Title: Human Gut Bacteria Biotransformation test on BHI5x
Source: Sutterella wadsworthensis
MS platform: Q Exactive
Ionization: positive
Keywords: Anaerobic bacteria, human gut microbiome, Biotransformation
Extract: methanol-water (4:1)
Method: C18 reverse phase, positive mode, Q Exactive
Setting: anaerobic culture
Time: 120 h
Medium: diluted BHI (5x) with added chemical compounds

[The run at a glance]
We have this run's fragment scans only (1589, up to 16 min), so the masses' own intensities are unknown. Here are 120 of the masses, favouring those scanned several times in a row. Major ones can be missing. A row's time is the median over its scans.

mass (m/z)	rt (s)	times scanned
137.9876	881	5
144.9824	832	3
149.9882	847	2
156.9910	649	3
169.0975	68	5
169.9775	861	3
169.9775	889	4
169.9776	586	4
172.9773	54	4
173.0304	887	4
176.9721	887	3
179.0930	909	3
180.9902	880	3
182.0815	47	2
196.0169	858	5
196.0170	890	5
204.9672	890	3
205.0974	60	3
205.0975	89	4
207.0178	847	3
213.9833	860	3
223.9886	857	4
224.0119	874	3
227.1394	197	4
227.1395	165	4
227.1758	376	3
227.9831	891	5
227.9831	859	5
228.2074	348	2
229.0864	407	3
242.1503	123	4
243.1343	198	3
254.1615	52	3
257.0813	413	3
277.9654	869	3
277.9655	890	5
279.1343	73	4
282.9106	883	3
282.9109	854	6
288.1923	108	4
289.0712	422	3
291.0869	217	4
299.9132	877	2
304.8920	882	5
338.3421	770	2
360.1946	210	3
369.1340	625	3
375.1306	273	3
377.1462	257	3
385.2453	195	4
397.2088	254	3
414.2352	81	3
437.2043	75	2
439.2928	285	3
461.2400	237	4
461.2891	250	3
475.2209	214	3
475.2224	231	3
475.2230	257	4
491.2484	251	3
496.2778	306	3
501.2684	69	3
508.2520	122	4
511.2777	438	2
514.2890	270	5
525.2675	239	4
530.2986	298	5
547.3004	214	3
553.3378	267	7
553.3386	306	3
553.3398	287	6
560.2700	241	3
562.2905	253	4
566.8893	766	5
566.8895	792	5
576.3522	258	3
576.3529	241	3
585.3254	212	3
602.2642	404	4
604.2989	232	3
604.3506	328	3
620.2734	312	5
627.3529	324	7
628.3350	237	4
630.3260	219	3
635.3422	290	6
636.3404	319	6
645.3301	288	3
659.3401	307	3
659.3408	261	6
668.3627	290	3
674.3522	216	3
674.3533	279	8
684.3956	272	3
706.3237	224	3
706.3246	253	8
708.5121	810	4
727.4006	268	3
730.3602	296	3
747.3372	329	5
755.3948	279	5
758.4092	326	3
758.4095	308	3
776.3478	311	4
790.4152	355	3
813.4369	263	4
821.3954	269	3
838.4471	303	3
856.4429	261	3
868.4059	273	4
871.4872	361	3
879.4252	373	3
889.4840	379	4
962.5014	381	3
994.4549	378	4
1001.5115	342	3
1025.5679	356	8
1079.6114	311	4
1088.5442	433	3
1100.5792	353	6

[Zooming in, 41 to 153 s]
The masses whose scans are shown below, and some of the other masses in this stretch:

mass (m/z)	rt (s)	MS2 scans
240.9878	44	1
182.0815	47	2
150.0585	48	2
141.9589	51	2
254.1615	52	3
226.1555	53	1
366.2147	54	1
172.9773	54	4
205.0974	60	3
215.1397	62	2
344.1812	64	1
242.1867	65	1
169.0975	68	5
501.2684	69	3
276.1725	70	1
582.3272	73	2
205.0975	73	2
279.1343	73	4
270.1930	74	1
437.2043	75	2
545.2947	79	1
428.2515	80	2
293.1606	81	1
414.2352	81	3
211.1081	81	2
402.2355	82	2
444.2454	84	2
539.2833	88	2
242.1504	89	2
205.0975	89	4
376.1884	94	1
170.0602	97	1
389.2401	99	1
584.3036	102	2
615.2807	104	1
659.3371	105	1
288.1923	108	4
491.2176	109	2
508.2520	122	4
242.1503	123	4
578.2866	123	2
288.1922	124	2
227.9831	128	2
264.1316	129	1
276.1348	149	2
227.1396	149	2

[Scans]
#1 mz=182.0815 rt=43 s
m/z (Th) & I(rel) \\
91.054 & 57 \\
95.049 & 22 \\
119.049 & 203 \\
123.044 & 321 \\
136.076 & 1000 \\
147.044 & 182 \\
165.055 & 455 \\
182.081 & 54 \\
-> Putatively Tyrosine (C9H11NO3, [M+H]+): NC(Cc1ccc(O)cc1)C(=O)O.
Annotated peaks: m/z 182.081 precursor; m/z 165.055 C9H9O3+ (loss of NH3); m/z 147.044 C9H7O2+ (loss of H2O + NH3); m/z 136.076 C8H10NO+ (loss of CH2O2); m/z 123.044 C7H7O2+ (loss of C2H5NO); m/z 119.049 C8H7O+ (loss of CH5NO2); m/z 95.049 C6H7O+ (loss of C3H5NO2); m/z 91.054 C7H7+ (loss of C2H5NO3)

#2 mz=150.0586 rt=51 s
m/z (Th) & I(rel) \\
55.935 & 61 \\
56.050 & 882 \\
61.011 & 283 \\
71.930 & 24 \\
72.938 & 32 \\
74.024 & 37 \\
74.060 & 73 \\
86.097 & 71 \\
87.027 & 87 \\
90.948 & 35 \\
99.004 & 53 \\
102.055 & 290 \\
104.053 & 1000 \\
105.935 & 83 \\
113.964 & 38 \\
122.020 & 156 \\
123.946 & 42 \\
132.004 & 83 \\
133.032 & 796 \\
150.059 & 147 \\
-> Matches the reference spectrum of Methionine. Formula C5H11NO2S, ion [M+H]+, structure CSCCC(N)C(=O)O. Belongs to Organic acids and derivatives > Carboxylic acids and derivatives.
Annotated peaks: m/z 150.059 precursor; m/z 133.032 C5H9O2S+ (loss of NH3); m/z 104.053 C4H10NS+ (loss of CH2O2); m/z 102.055 C4H8NO2+ (loss of CH4S); m/z 87.027 C4H7S+ (loss of CH5NO2); m/z 74.060 C3H8NO+ (loss of C2H4OS); m/z 74.024 C2H4NO2+ (loss of C3H8S); m/z 61.011 C2H5S+ (loss of C3H7NO2); m/z 56.050 C3H6N+ (loss of C2H6O2S)

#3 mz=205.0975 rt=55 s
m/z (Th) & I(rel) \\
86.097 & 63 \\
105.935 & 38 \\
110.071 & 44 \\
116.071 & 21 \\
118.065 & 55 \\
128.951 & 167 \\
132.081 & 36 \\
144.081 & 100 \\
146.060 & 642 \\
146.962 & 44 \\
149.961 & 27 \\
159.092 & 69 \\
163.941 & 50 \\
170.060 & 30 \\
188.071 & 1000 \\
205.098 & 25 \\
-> Putatively Tryptophan (C11H12N2O2, [M+H]+): NC(Cc1c[nH]c2ccccc12)C(=O)O The spectrum does not separate it from O=C(O)CNCc1c[nH]c2ccccc12. Belongs to Organoheterocyclic compounds > Indoles and derivatives.
Annotated peaks: m/z 205.098 precursor; m/z 188.071 C11H10NO2+ (loss of NH3); m/z 170.060 C11H8NO+ (loss of H2O + NH3); m/z 159.092 C10H11N2+ (loss of CH2O2); m/z 146.060 C9H8NO+ (loss of C2H5NO); m/z 144.081 C10H10N+ (loss of CH3NO2); m/z 132.081 C9H10N+ (loss of C2H3NO2); m/z 118.065 C8H8N+ (loss of C3H5NO2)

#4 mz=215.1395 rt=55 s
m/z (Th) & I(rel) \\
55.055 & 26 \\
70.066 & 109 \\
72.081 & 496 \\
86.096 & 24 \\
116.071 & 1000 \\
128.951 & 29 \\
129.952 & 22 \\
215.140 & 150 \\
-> [M+H]+ of Valylproline (C10H18N2O3); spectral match. O=C(C(N)C(C)C)N1CCCC1C(=O)O. Class: Organic acids and derivatives / Carboxylic acids and derivatives.
Annotated peaks: m/z 215.140 precursor; m/z 116.071 C5H10NO2+ (*N1CCCC1C(=O)O); m/z 86.096 C5H12N+; m/z 72.081 C4H10N+ valine immonium; m/z 70.066 C4H8N+ pyrrolinium (proline/pyrrolidine immonium); m/z 55.055 C4H7+

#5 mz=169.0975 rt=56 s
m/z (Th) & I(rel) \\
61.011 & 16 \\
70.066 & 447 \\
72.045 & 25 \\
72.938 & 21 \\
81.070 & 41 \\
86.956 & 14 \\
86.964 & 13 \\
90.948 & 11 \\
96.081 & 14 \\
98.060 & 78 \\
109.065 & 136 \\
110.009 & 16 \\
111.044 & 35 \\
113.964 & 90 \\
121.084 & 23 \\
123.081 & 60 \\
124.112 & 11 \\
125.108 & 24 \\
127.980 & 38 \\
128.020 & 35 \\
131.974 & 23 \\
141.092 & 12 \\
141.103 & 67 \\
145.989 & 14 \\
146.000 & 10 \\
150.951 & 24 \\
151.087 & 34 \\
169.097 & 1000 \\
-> Composition C8H13N2O2+; not identified further.
Annotated peaks: m/z 169.097 precursor; m/z 151.087 C8H11N2O+ (loss of H2O); m/z 141.103 C7H13N2O+ (loss of CO); m/z 125.108 C7H13N2+ (loss of CO2); m/z 111.044 C6H7O2+ (loss of C2H6N2); m/z 109.065 C7H9O+ (loss of CH4N2O); m/z 98.060 C5H8NO+ (loss of C3H5NO); m/z 81.070 C6H9+ (loss of C2H4N2O2); m/z 72.045 C3H6NO+ (loss of C5H7NO); m/z 70.066 C4H8N+ (loss of C4H5NO2)

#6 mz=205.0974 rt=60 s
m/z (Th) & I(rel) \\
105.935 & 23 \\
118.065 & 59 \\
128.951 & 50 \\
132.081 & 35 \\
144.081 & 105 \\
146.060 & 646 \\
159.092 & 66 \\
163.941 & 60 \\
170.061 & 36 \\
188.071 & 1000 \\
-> [M+H]+ of Tryptophan (C11H12N2O2); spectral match. C(c1c[nH]c2ccccc12)C(N)C(=O)O Could also be O=C(O)CNCc1c[nH]c2ccccc12.
Annotated peaks: m/z 188.071 C11H10NO2+ (loss of NH3); m/z 170.061 C11H8NO+ (loss of H2O + NH3); m/z 159.092 C10H11N2+ (loss of CH2O2); m/z 146.060 C9H8NO+ (loss of C2H5NO); m/z 144.081 C10H10N+ (loss of CH3NO2); m/z 132.081 C9H10N+ (loss of C2H3NO2); m/z 118.065 C8H8N+ (loss of C3H5NO2)

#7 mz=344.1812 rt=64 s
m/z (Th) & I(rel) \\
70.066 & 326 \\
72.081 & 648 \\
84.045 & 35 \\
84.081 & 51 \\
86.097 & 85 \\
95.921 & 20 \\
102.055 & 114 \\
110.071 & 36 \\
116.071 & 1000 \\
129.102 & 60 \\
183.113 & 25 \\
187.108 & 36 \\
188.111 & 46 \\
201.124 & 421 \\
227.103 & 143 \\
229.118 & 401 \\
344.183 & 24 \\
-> Ion C15H26N3O6+, likely [M+H]+ of C15H25N3O6; structure open. Likely class: Carboxylic acids and derivatives.
Candidates for C15H25N3O6 [M+H]+, with the chance of each: Val-Glu-Pro, CC(C)C(N)C(=O)NC(CCC(=O)O)C(=O)N1CCCC1C(=O)O: 0.38; Glu-Val-Pro, CC(C)C(NC(=O)C(N)CCC(=O)O)C(=O)N1CCCC1C(=O)O: 0.11; none of these: 0.51
Annotated peaks: m/z 344.183 precursor; m/z 229.118 C10H17N2O4+; m/z 227.103 C10H15N2O4+; m/z 201.124 C9H17N2O3+; m/z 129.102 C6H13N2O+; m/z 116.071 C5H10NO2+; m/z 102.055 C4H8NO2+; m/z 86.097 C5H12N+; m/z 84.081 C5H10N+; m/z 72.081 C4H10N+; m/z 70.066 C4H8N+

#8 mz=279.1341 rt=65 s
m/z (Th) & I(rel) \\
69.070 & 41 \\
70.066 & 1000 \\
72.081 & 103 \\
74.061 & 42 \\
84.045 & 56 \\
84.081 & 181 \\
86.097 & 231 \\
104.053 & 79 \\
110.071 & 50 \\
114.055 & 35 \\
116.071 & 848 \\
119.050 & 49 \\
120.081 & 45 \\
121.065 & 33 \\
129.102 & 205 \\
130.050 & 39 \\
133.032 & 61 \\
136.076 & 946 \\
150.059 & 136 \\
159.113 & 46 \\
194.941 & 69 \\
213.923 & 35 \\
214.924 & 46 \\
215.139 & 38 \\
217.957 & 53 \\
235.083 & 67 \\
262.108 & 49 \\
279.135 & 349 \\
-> Ion C14H19N2O4+, likely [M+H]+ of C14H18N2O4; structure open. Likely class: Carboxylic acids and derivatives.
Annotated peaks: m/z 279.135 precursor; m/z 262.108 C14H16NO4+ (loss of NH3); m/z 159.113 C7H15N2O2+; m/z 136.076 C8H10NO+; m/z 129.102 C6H13N2O+; m/z 120.081 C8H10N+; m/z 119.050 C8H7O+; m/z 116.071 C5H10NO2+; m/z 86.097 C5H12N+; m/z 84.081 C5H10N+; m/z 84.045 C4H6NO+; m/z 74.061 C3H8NO+; m/z 72.081 C4H10N+; m/z 70.066 C4H8N+; m/z 69.070 C5H9+

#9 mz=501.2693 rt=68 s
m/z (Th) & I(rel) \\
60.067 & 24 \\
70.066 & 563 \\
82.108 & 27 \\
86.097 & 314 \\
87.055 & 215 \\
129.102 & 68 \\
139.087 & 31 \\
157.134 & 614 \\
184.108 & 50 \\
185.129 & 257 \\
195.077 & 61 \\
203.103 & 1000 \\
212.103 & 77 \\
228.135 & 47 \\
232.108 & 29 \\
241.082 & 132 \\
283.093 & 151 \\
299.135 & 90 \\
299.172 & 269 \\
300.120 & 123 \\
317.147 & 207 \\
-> Ion C21H37N6O8+, likely [M+H]+ of C21H36N6O8; structure open. Likely class: Polypeptides.
Candidates for C21H36N6O8 [M+H]+, with the chance of each: CC(C)CC(NC(=O)C(C)N)C(=O)NC(CC(N)=O)C(=O)N1CCCC1C(=O)NC(CO)C(=O)O (in silico): 0.16; CC(C)CC(NC(=O)C(C)N)C(=O)NC(CC(N)=O)C(=O)NC(CO)C(=O)N1CCCC1C(=O)O: 0.03; none of these: 0.81
Annotated peaks: m/z 317.147 C12H21N4O6+; m/z 300.120 C12H18N3O6+; m/z 299.172 C13H23N4O4+; m/z 299.135 C12H19N4O5+; m/z 283.093 C12H15N2O6+; m/z 241.082 C10H13N2O5+; m/z 228.135 C10H18N3O3+; m/z 212.103 C9H14N3O3+; m/z 203.103 C8H15N2O4+; m/z 195.077 C9H11N2O3+; m/z 185.129 C9H17N2O2+; m/z 184.108 C8H14N3O2+; m/z 157.134 C8H17N2O+; m/z 129.102 C6H13N2O+; m/z 87.055 C3H7N2O+; m/z 86.097 C5H12N+; m/z 70.066 C4H8N+

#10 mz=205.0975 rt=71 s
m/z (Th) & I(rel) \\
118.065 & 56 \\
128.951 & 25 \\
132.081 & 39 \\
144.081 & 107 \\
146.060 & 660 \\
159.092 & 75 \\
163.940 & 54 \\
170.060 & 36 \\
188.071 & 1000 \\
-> Level 2: Tryptophan | C11H12N2O2 | [M+H]+ | NC(Cc1c[nH]c2ccccc12)C(=O)O Alternative with the same formula: O=C(O)CNCc1c[nH]c2ccccc12.
Annotated peaks: m/z 188.071 C11H10NO2+ (loss of NH3); m/z 170.060 C11H8NO+ (loss of H2O + NH3); m/z 159.092 C10H11N2+ (loss of CH2O2); m/z 146.060 C9H8NO+ (loss of C2H5NO); m/z 144.081 C10H10N+ (loss of CH3NO2); m/z 132.081 C9H10N+ (loss of C2H3NO2); m/z 118.065 C8H8N+ (loss of C3H5NO2)

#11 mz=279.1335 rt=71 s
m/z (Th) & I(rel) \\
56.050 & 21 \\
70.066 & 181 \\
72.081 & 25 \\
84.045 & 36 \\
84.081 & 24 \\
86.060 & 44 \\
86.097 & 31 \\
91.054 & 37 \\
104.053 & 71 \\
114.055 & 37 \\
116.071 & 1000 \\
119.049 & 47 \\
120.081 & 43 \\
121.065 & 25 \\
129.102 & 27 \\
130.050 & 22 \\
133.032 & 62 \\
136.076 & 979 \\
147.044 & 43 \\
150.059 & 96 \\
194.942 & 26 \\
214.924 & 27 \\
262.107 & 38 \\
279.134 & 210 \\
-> tyrosyl-proline, C14H18N2O4, [M+H]+, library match (level 2). SMILES Oc1ccc(CC(N)C(=O)N2CCCC2C(=O)O)cc1. (Carboxylic acids and derivatives).
Annotated peaks: m/z 279.134 precursor; m/z 262.107 C14H16NO4+ (loss of NH3); m/z 147.044 C9H7O2+; m/z 136.076 C8H10NO+ tyrosine immonium; m/z 121.065 C8H9O+; m/z 120.081 C8H10N+ phenylalanine immonium; m/z 119.049 C8H7O+; m/z 116.071 C5H10NO2+ (*N1CCCC1C(=O)O); m/z 114.055 C5H8NO2+ (*N1CCCC1C(=O)O); m/z 91.054 C7H7+ benzyl/tropylium; m/z 86.097 C5H12N+; m/z 84.081 C5H10N+; m/z 84.045 C4H6NO+; m/z 72.081 C4H10N+; m/z 70.066 C4H8N+ pyrrolinium (proline/pyrrolidine immonium)

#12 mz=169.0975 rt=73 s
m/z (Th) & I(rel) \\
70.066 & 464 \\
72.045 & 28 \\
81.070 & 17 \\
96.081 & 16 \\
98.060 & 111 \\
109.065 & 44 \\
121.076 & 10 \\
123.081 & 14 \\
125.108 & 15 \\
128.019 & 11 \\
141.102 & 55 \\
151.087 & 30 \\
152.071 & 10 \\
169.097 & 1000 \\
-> Composition C8H13N2O2+; not identified further. May be an in-source fragment.
Annotated peaks: m/z 169.097 precursor; m/z 151.087 C8H11N2O+ (loss of H2O); m/z 141.102 C7H13N2O+ (loss of CO); m/z 109.065 C7H9O+ (loss of CH4N2O); m/z 98.060 C5H8NO+ (loss of C3H5NO); m/z 72.045 C3H6NO+ (loss of C5H7NO); m/z 70.066 C4H8N+ (loss of C4H5NO2)

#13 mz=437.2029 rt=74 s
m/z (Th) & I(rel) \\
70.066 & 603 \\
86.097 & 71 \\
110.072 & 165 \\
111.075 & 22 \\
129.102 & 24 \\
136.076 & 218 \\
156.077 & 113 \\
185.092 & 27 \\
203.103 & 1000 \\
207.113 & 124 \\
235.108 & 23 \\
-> Ion C20H29N4O7+, likely [M+H]+ of C20H28N4O7; structure open.
Candidates for C20H28N4O7 [M+H]+, with the chance of each: CC(NC(=O)C(N)Cc1ccc(O)cc1)C(=O)N1CCCC1C(=O)NC(CO)C(=O)O (in silico): 0.10; CC(N)C(=O)NC(Cc1ccc(O)cc1)C(=O)N1CCCC1C(=O)NC(CO)C(=O)O (in silico): 0.06; none of these: 0.84
Annotated peaks: m/z 207.113 C11H15N2O2+; m/z 203.103 C8H15N2O4+; m/z 156.077 C6H10N3O2+; m/z 136.076 C8H10NO+; m/z 110.072 C5H8N3+; m/z 86.097 C5H12N+; m/z 70.066 C4H8N+

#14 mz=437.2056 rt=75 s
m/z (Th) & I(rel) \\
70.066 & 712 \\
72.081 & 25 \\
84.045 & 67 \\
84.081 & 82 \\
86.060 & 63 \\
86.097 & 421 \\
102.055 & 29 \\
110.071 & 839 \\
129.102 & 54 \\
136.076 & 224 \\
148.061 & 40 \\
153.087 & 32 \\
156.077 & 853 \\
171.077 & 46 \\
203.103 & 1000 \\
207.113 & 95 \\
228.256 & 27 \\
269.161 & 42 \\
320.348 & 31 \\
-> Ion C20H29N4O7+, likely [M+H]+ of C20H28N4O7; structure open. Likely class: Polypeptides.
Candidates for C20H28N4O7 [M+H]+, with the chance of each: CC(N)C(=O)NC(Cc1ccc(O)cc1)C(=O)N1CCCC1C(=O)NC(CO)C(=O)O (in silico): 0.10; none of these: 0.90
Annotated peaks: m/z 269.161 C12H21N4O3+; m/z 207.113 C11H15N2O2+; m/z 203.103 C8H15N2O4+; m/z 171.077 C7H11N2O3+; m/z 156.077 C6H10N3O2+; m/z 148.061 C5H10NO4+; m/z 136.076 C8H10NO+; m/z 129.102 C6H13N2O+; m/z 110.071 C5H8N3+; m/z 86.097 C5H12N+; m/z 86.060 C4H8NO+; m/z 84.081 C5H10N+; m/z 84.045 C4H6NO+; m/z 70.066 C4H8N+

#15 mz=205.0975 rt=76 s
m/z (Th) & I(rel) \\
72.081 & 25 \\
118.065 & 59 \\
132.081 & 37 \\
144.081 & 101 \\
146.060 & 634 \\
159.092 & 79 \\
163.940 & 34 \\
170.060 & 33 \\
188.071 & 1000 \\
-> [M+H]+ of Tryptophan (C11H12N2O2); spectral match. C(c1c[nH]c2ccccc12)C(N)C(=O)O Could also be O=C(O)CNCc1c[nH]c2ccccc12.
Annotated peaks: m/z 188.071 C11H10NO2+ (loss of NH3); m/z 170.060 C11H8NO+ (loss of H2O + NH3); m/z 159.092 C10H11N2+ (loss of CH2O2); m/z 146.060 C9H8NO+ (loss of C2H5NO); m/z 144.081 C10H10N+ (loss of CH3NO2); m/z 132.081 C9H10N+ (loss of C2H3NO2); m/z 118.065 C8H8N+ (loss of C3H5NO2)

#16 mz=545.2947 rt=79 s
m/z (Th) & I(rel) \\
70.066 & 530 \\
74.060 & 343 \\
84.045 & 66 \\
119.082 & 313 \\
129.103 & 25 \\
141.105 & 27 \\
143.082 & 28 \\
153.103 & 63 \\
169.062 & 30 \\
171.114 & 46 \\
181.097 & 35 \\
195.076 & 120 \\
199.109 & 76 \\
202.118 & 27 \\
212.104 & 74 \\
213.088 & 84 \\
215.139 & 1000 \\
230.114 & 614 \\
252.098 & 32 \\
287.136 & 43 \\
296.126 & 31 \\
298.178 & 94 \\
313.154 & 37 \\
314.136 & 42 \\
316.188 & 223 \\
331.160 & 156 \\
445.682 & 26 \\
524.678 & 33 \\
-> Ion C23H41N6O9+, likely [M+H]+ of C23H40N6O9; structure open. Likely class: Polypeptides.
Annotated peaks: m/z 316.188 C14H26N3O5+; m/z 287.136 C11H19N4O5+; m/z 230.114 C9H16N3O4+; m/z 215.139 C10H19N2O3+; m/z 212.104 C9H14N3O3+; m/z 199.109 C9H15N2O3+; m/z 195.076 C9H11N2O3+; m/z 171.114 C8H15N2O2+; m/z 153.103 C8H13N2O+; m/z 119.082 C4H11N2O2+; m/z 84.045 C4H6NO+; m/z 74.060 C3H8NO+; m/z 70.066 C4H8N+

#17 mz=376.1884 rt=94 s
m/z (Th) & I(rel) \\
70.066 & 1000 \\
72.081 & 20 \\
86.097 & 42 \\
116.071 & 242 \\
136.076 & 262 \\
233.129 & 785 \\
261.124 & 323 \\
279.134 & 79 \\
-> Ion C19H26N3O5+, likely [M+H]+ of C19H25N3O5; structure open.
Candidates for C19H25N3O5 [M+H]+, with the chance of each: Pro-Tyr-Pro, O=C(NC(Cc1ccc(O)cc1)C(=O)N1CCCC1C(=O)O)C1CCCN1: 0.46; Tyr-Pro-Pro, NC(Cc1ccc(O)cc1)C(=O)N1CCCC1C(=O)N1CCCC1C(=O)O: 0.06; none of these: 0.48
Annotated peaks: m/z 279.134 C14H19N2O4+ (loss of C5H7NO); m/z 261.124 C14H17N2O3+; m/z 233.129 C13H17N2O2+; m/z 136.076 C8H10NO+; m/z 116.071 C5H10NO2+; m/z 86.097 C5H12N+; m/z 70.066 C4H8N+

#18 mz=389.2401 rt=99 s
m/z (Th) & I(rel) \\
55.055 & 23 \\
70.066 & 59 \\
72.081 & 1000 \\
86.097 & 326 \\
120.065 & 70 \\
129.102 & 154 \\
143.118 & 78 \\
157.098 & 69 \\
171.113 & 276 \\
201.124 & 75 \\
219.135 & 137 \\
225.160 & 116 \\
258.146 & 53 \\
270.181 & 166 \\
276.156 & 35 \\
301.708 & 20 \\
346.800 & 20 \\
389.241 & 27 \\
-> Ion C17H33N4O6+, likely [M+H]+ of C17H32N4O6; structure open.
Candidates for C17H32N4O6 [M+H]+, with the chance of each: CCC(C)C(NC(=O)CN)C(=O)NC(C(=O)NC(C(=O)O)C(C)O)C(C)C (in silico): 0.13; none of these: 0.87
Annotated peaks: m/z 389.241 precursor; m/z 270.181 C13H24N3O3+; m/z 225.160 C12H21N2O2+; m/z 219.135 C9H19N2O4+; m/z 201.124 C9H17N2O3+; m/z 171.113 C8H15N2O2+; m/z 157.098 C7H13N2O2+; m/z 143.118 C7H15N2O+; m/z 129.102 C6H13N2O+; m/z 120.065 C4H10NO3+; m/z 86.097 C5H12N+; m/z 72.081 C4H10N+; m/z 70.066 C4H8N+

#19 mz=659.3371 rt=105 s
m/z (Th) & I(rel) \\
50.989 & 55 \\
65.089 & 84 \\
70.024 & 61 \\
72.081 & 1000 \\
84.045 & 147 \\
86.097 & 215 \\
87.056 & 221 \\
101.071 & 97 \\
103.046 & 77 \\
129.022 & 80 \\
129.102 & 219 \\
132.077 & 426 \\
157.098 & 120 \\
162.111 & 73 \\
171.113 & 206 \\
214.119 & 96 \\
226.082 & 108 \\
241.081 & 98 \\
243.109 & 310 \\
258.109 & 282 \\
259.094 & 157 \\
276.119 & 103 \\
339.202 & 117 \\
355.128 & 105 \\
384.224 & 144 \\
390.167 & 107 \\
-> Ion C27H47N8O11+, likely [M+H]+ of C27H46N8O11; structure open.
Annotated peaks: m/z 390.167 C19H24N3O6+; m/z 339.202 C15H31O8+; m/z 276.119 C10H18N3O6+; m/z 258.109 C10H16N3O5+; m/z 226.082 C9H12N3O4+; m/z 214.119 C9H16N3O3+; m/z 171.113 C8H15N2O2+; m/z 157.098 C7H13N2O2+; m/z 132.077 C4H10N3O2+; m/z 129.102 C6H13N2O+; m/z 101.071 C4H9N2O+; m/z 87.056 C3H7N2O+; m/z 86.097 C5H12N+; m/z 84.045 C4H6NO+; m/z 72.081 C4H10N+

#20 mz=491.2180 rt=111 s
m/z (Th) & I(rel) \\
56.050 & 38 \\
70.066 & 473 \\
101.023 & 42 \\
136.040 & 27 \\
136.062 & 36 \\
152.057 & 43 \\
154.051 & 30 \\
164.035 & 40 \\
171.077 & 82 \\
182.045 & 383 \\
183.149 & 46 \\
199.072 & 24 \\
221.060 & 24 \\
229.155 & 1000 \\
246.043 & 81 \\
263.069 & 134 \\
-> Composition C20H35N4O8S+; not identified further. Likely class: Polypeptides.
Annotated peaks: m/z 246.043 C9H12NO5S+; m/z 229.155 C11H21N2O3+; m/z 183.149 C10H19N2O+; m/z 182.045 C8H8NO4+; m/z 171.077 C7H11N2O3+; m/z 164.035 C8H6NO3+; m/z 101.023 C4H5O3+; m/z 70.066 C4H8N+

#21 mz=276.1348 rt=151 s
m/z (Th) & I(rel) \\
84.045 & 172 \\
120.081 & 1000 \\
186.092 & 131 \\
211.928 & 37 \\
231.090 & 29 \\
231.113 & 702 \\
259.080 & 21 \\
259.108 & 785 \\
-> Composition C14H18N3O3+; not identified further. Likely class: Carboxylic acids and derivatives.
Annotated peaks: m/z 259.108 C14H15N2O3+ (loss of NH3); m/z 231.113 C13H15N2O2+ (loss of CH3NO); m/z 186.092 C12H12NO+ (loss of C2H6N2O2); m/z 120.081 C8H10N+; m/z 84.045 C4H6NO+

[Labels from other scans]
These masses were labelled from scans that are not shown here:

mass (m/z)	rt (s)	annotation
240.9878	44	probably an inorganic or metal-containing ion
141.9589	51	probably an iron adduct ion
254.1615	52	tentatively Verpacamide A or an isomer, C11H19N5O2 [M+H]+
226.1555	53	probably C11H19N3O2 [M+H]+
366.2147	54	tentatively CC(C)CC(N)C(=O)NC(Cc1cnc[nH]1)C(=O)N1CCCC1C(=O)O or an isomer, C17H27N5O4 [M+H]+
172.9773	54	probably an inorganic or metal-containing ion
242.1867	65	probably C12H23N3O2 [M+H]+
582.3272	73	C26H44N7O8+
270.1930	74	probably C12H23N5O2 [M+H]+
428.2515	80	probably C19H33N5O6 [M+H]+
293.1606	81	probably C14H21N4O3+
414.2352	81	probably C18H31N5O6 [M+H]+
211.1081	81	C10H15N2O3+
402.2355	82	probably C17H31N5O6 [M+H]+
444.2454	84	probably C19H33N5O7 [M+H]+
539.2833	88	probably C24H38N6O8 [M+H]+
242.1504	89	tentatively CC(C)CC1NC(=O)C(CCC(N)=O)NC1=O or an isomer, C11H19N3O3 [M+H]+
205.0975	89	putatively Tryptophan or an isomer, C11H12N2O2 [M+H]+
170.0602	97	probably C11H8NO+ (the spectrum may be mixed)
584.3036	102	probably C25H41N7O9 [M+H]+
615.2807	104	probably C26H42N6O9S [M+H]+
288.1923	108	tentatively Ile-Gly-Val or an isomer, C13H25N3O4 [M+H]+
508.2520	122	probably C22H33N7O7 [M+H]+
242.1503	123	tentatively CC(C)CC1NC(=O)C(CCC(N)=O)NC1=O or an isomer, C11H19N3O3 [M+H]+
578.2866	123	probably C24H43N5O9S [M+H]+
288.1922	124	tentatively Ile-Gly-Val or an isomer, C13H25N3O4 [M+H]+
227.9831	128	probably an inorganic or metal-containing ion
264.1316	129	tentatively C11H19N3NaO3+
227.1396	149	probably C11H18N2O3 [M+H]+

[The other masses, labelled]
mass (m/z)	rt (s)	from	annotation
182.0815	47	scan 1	putatively Tyrosine, C9H11NO3 [M+H]+
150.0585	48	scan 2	putatively Methionine, C5H11NO2S [M+H]+
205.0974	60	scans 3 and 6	putatively Tryptophan or an isomer, C11H12N2O2 [M+H]+
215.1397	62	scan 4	putatively Valylproline, C10H18N2O3 [M+H]+
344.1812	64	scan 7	probably C15H25N3O6 [M+H]+
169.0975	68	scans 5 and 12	C8H13N2O2+
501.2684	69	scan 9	probably C21H36N6O8 [M+H]+
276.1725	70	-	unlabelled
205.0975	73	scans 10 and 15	putatively Tryptophan or an isomer, C11H12N2O2 [M+H]+
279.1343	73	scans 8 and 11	putatively tyrosyl-proline, C14H18N2O4 [M+H]+
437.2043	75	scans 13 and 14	probably C20H28N4O7 [M+H]+
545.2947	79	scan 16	probably C23H40N6O9 [M+H]+
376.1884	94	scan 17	probably C19H25N3O5 [M+H]+
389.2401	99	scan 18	probably C17H32N4O6 [M+H]+
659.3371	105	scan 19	probably C27H46N8O11 [M+H]+
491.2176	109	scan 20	C20H35N4O8S+
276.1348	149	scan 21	C14H18N3O3+